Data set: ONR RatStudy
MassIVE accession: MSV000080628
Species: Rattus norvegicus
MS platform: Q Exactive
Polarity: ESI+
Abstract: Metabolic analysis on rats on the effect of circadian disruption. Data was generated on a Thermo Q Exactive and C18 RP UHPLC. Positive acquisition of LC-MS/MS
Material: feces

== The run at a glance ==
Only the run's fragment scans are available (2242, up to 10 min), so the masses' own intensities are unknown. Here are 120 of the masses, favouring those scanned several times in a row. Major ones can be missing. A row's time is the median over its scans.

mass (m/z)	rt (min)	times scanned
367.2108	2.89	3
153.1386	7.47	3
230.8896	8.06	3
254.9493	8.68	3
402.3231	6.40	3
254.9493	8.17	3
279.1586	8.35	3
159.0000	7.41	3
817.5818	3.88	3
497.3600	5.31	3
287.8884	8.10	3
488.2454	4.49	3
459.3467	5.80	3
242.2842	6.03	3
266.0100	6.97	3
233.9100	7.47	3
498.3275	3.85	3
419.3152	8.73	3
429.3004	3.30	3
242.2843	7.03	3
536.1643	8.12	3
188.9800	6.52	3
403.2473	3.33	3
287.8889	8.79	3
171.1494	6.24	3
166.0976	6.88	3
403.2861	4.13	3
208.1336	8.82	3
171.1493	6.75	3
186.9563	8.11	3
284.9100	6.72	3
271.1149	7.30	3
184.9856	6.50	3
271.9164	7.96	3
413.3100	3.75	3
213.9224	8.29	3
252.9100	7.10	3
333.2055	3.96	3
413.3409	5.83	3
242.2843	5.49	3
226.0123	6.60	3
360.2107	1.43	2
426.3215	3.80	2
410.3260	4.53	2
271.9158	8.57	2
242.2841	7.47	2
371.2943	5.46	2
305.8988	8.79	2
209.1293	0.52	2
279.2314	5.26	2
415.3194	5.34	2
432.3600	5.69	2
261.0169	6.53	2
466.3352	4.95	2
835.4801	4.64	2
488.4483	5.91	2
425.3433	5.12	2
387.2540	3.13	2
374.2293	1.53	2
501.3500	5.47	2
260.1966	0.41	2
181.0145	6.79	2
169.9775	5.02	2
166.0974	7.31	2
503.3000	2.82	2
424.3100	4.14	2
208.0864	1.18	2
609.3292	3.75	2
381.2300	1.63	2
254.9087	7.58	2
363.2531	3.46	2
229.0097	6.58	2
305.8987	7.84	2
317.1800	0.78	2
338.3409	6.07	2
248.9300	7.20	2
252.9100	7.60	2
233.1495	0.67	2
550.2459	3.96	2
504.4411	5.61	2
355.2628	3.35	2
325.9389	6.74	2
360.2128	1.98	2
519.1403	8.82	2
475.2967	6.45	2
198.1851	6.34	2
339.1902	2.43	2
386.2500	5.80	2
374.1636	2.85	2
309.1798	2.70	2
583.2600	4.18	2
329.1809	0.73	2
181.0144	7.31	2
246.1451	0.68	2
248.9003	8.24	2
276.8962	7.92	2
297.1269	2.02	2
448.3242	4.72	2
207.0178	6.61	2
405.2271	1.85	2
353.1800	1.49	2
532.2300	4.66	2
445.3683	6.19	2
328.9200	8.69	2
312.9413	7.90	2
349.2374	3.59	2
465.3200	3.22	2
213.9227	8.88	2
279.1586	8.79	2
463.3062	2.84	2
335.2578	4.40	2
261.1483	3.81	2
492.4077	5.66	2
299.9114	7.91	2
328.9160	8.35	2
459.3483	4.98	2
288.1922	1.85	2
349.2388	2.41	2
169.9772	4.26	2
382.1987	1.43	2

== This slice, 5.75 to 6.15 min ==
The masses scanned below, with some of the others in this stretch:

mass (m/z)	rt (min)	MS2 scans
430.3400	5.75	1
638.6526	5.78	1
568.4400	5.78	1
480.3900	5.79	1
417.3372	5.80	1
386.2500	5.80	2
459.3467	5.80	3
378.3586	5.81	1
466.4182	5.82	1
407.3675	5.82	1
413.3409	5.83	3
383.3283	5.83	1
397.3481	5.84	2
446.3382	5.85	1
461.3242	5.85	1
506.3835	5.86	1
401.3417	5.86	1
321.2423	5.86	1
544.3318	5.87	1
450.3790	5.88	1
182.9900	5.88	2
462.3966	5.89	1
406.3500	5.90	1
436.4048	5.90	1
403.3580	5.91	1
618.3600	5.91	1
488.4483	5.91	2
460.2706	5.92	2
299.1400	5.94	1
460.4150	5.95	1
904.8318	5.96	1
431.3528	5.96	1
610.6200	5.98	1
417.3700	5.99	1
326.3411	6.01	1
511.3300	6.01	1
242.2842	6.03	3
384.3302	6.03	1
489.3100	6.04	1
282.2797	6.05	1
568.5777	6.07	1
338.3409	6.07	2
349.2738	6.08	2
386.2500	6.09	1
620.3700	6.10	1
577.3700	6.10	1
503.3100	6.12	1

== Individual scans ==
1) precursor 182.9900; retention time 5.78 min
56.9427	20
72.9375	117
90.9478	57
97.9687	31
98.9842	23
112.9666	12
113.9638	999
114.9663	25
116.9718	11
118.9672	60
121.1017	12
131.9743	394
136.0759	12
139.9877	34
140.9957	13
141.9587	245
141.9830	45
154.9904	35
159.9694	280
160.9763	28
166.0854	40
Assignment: Reads as inorganic or metal-containing ion.

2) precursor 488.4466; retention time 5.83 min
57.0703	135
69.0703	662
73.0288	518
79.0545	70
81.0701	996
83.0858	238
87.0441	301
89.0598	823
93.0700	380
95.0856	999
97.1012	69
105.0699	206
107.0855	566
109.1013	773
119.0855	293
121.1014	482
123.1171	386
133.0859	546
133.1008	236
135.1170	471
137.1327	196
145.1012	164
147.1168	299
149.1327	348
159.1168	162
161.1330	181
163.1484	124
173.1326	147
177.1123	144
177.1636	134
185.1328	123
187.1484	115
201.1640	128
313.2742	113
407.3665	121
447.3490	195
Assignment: Fragment formulas: 109.1013 C8H13+, 95.0856 C7H11+, 81.0701 C6H9+. Likely formula C32H54O2 ([M+NH4]+, ion C32H58NO2+).

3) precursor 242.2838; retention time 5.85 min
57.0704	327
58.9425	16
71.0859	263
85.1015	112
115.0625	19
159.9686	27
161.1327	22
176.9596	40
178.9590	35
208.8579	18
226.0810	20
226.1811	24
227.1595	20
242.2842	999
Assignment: Assigned ions: 85.1015 C6H13+, 71.0859 C5H11+, 57.0704 C4H9+. The ion is C16H36N+. Class: Organonitrogen compounds.

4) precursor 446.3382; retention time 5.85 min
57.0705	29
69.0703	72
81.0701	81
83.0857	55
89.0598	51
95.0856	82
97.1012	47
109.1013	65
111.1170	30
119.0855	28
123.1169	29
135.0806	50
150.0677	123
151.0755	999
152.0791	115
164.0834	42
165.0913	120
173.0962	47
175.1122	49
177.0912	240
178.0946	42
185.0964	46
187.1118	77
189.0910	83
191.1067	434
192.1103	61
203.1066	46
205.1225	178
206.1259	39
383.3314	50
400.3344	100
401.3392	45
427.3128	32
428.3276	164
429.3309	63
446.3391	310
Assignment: Mass differences fit H2O to 428.3276, CH2O2 to 400.3344. Tentative formulas, best first: C26H44N3O3+ 0.73. The first would be C26H43N3O3 as [M+H]+. If C26H44N3O3+: assigned ions: 205.1225 C13H17O2+, 191.1067 C12H15O2+, 177.0912 C11H13O2+, 151.0755 C9H11O2+. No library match.

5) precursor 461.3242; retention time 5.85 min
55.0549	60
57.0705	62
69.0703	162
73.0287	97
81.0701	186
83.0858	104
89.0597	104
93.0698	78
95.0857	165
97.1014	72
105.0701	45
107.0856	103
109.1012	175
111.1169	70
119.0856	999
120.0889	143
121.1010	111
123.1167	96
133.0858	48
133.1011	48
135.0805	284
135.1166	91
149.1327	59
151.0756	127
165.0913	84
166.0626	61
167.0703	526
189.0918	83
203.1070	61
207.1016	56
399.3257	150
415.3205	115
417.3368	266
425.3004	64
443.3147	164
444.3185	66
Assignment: Fragments: 417.3368 C27H45O3+, 167.0703 C9H11O3+, 135.0805 C9H11O+, 119.0856 C9H11+, 109.1012 C8H13+, 81.0701 C6H9+. The ion is C28H45O5+. Class: Prenol lipids.

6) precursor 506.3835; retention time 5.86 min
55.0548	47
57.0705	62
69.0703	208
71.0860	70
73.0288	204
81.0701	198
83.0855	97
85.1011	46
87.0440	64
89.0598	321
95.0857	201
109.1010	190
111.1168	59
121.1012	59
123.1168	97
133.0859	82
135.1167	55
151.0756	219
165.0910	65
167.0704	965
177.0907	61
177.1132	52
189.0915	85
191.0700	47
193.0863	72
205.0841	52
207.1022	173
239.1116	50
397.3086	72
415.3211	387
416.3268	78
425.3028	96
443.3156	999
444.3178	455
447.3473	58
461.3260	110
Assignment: Mass differences fit C2H7N to 461.3260, C3H9NO2 to 415.3211. Peaks explained: 443.3156 C28H43O4+, 167.0704 C9H11O3+. Ion formula probably C30H52NO5+.

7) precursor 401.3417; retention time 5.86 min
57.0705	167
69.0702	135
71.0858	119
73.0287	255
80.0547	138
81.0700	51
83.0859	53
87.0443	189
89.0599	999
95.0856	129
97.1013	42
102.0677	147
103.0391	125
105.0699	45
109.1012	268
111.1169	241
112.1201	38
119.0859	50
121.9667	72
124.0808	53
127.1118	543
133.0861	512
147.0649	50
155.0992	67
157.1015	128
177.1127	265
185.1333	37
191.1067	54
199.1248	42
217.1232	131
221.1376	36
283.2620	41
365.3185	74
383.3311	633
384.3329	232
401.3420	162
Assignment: Mass differences fit H2O to 383.3311. Fragments: 383.3311 C27H43O+, 127.1118 C8H15O+, 111.1169 C8H15+, 109.1012 C8H13+, 87.0443 C4H7O2+, 73.0287 C3H5O2+. Likely formula C27H44O2 ([M+H]+, ion C27H45O2+).
Ranked candidates for C27H44O2 [M+H]+: 7-Oxocholesterol, CC(C)CCCC(C)C1CCC2C3C(=O)C=C4CC(O)CCC4(C)C3CCC12C: 8%; CC(C)CCCC(C)C1CCC2C3CCC4CC(=O)C(=O)CC4(C)C3CCC12C: 6%; 24-oxocholesterol (LMST01010133), CC(C)C(=O)CCC(C)C1CCC2C3CC=C4CC(O)CCC4(C)C3CCC12C: 4%; Calcidiol, C=C1CCC(O)CC1=CC=C1CCCC2(C)C1CCC2C(C)CCCC(C)(C)O: 4%; Colestolone, CC(C)CCCC(C)C1CC(=O)C2=C3CCC4CC(O)CCC4(C)C3CCC21C: 3%; not listed: 75%

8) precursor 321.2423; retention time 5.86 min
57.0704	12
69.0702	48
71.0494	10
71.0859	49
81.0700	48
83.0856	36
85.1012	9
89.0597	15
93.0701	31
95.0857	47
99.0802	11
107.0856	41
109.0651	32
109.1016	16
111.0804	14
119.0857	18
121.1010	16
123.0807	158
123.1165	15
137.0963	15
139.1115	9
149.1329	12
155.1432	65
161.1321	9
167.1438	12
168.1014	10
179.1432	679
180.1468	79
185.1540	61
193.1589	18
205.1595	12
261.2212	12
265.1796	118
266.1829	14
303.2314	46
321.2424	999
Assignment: Fragments: 265.1796 C16H25O3+, 185.1540 C11H21O2+, 179.1432 C12H19O+, 155.1432 C10H19O+, 123.0807 C8H11O+, 71.0859 C5H11+. The ion is C20H33O3+.

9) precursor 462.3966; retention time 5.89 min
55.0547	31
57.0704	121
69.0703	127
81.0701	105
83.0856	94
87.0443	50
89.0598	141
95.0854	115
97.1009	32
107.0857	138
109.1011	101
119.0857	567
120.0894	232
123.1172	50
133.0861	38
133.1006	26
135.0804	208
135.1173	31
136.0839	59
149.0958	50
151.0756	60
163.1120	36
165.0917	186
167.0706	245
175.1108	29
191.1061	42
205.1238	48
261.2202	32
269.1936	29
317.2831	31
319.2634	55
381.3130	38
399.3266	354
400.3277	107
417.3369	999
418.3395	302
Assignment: Mass differences fit C2H7N to 417.3369. Small ions: 119.0857 C9H11+, 107.0857 C8H11+, 89.0598 C4H9O2+, 69.0703 C5H9+, 57.0704 C4H9+. Tentative formulas, best first: C29H52NO3+ 0.26. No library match.

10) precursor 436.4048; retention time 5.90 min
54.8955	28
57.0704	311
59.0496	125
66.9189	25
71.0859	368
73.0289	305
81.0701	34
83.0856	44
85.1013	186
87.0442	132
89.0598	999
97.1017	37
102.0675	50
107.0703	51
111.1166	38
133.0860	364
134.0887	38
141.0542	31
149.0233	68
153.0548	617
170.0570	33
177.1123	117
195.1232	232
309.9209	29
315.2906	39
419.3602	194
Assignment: Small ions: 89.0598 C4H9O2+, 85.1013 C6H13+, 73.0289 C3H5O2+, 71.0859 C5H11+, 57.0704 C4H9+. Formula: undetermined. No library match.

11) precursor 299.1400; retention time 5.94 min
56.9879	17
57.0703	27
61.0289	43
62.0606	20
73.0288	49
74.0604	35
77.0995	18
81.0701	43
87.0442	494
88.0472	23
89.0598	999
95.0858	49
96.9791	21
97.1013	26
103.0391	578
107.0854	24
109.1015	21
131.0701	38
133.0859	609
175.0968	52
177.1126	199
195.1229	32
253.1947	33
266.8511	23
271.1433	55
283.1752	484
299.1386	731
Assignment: Likely formula C17H18N2O3 ([M+H]+, ion C17H19N2O3+). A better scan would help confirm this.

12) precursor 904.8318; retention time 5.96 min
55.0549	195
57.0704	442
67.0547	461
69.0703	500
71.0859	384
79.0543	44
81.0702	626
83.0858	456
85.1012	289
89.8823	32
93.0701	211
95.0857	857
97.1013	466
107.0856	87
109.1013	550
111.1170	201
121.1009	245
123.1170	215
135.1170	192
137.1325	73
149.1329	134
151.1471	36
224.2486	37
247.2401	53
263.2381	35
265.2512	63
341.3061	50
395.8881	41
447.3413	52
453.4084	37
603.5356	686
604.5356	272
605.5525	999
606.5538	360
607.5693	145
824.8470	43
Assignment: Peaks explained: 605.5525 C39H73O4+, 603.5356 C39H71O4+, 95.0857 C7H11+, 81.0702 C6H9+. Lipid: TG 54:2 (C57H106O6, [M+NH4]+). Sum composition; the individual chains are not resolved.

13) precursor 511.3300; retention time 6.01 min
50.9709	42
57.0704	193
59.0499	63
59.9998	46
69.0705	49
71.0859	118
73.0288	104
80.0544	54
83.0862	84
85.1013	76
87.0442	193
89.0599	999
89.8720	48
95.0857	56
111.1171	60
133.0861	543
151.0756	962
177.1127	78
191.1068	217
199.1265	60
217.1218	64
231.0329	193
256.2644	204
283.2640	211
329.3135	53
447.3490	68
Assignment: Small ions: 89.0599 C4H9O2+, 87.0442 C4H7O2+, 73.0288 C3H5O2+, 71.0859 C5H11+, 57.0704 C4H9+. Formula: undetermined. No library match.

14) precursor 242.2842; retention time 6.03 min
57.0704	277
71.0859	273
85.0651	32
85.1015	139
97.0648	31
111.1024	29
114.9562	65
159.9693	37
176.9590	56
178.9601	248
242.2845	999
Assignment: Assigned ions: 71.0859 C5H11+, 57.0704 C4H9+. The ion is C16H36N+. Class: Organonitrogen compounds.

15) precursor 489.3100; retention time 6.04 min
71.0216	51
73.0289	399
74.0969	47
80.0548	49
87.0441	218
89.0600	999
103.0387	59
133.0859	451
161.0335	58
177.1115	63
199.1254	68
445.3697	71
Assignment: Small ions: 103.0387 C4H7O3+, 89.0600 C4H9O2+, 87.0441 C4H7O2+, 73.0289 C3H5O2+. Formula: undetermined. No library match.

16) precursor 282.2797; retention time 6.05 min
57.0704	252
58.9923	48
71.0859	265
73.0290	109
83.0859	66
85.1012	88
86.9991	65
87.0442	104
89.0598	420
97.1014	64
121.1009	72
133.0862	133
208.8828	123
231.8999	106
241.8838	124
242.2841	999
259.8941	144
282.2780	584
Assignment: Small ions: 85.1012 C6H13+, 83.0859 C6H11+, 73.0290 C3H5O2+, 71.0859 C5H11+, 57.0704 C4H9+. Formula: undetermined. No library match.

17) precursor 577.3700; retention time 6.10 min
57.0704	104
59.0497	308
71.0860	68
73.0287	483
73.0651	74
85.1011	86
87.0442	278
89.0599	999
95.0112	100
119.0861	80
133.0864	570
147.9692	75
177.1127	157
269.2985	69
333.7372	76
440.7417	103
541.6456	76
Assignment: Small ions: 133.0864 C6H13O3+, 89.0599 C4H9O2+, 87.0442 C4H7O2+, 73.0287 C3H5O2+, 59.0497 C3H7O+. Tentative formulas, best first: C28H53N2O10+ 0.36; C33H53O8+ 0.10. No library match.

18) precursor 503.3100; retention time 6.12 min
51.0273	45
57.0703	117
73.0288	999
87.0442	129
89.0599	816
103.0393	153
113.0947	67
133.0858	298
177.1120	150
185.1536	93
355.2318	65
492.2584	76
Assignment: Small ions: 103.0393 C4H7O3+, 89.0599 C4H9O2+, 87.0442 C4H7O2+, 73.0288 C3H5O2+, 57.0703 C4H9+. Tentative formulas, best first: C28H43N2O6+ 0.16. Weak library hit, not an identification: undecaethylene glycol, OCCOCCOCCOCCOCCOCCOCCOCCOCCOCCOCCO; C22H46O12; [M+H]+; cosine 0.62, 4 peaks.

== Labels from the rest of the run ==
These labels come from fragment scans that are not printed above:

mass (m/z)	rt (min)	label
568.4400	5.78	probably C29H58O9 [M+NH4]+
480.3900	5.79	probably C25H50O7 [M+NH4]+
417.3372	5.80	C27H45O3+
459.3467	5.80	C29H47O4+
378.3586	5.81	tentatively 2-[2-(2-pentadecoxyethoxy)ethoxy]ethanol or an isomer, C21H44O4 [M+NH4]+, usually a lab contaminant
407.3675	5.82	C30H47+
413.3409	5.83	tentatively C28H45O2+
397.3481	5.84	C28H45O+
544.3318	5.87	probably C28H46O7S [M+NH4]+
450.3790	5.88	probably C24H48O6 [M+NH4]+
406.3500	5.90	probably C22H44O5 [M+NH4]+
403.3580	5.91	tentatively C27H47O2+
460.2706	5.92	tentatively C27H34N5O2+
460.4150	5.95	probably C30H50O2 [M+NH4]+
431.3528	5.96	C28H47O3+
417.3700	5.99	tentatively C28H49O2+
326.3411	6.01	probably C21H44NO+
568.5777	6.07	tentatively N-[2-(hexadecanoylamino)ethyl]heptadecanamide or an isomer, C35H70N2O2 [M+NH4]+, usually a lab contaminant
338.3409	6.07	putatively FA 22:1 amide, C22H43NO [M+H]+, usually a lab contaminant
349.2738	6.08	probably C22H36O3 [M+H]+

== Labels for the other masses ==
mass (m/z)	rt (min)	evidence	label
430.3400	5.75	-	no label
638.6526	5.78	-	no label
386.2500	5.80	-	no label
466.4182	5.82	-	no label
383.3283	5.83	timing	probably [M+H-H2O]+ of the molecule that gives 401.3417 (C27H44O2)
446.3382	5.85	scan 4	no label
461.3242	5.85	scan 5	C28H45O5+
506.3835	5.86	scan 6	tentatively C30H52NO5+
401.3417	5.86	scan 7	probably C27H44O2 [M+H]+
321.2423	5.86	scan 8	C20H33O3+
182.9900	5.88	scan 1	probably an inorganic or metal-containing ion
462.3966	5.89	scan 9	no label
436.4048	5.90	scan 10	no label
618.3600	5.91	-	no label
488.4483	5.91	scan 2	probably C32H54O2 [M+NH4]+
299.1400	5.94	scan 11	probably C17H18N2O3 [M+H]+
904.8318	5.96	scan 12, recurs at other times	TG 54:2, C57H106O6 [M+NH4]+ (perhaps background, or a peak's tail)
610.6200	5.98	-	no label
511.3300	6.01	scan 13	no label
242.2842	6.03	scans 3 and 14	C16H36N+
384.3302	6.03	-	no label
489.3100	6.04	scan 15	no label
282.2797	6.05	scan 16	no label
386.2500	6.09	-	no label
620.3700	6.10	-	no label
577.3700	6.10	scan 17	no label
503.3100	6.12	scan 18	no label

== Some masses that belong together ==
- At 5.86 min, 2 masses probably come from one molecule, C27H44O2: 401.3417 [M+H]+ and 383.3283 [M+H-H2O]+.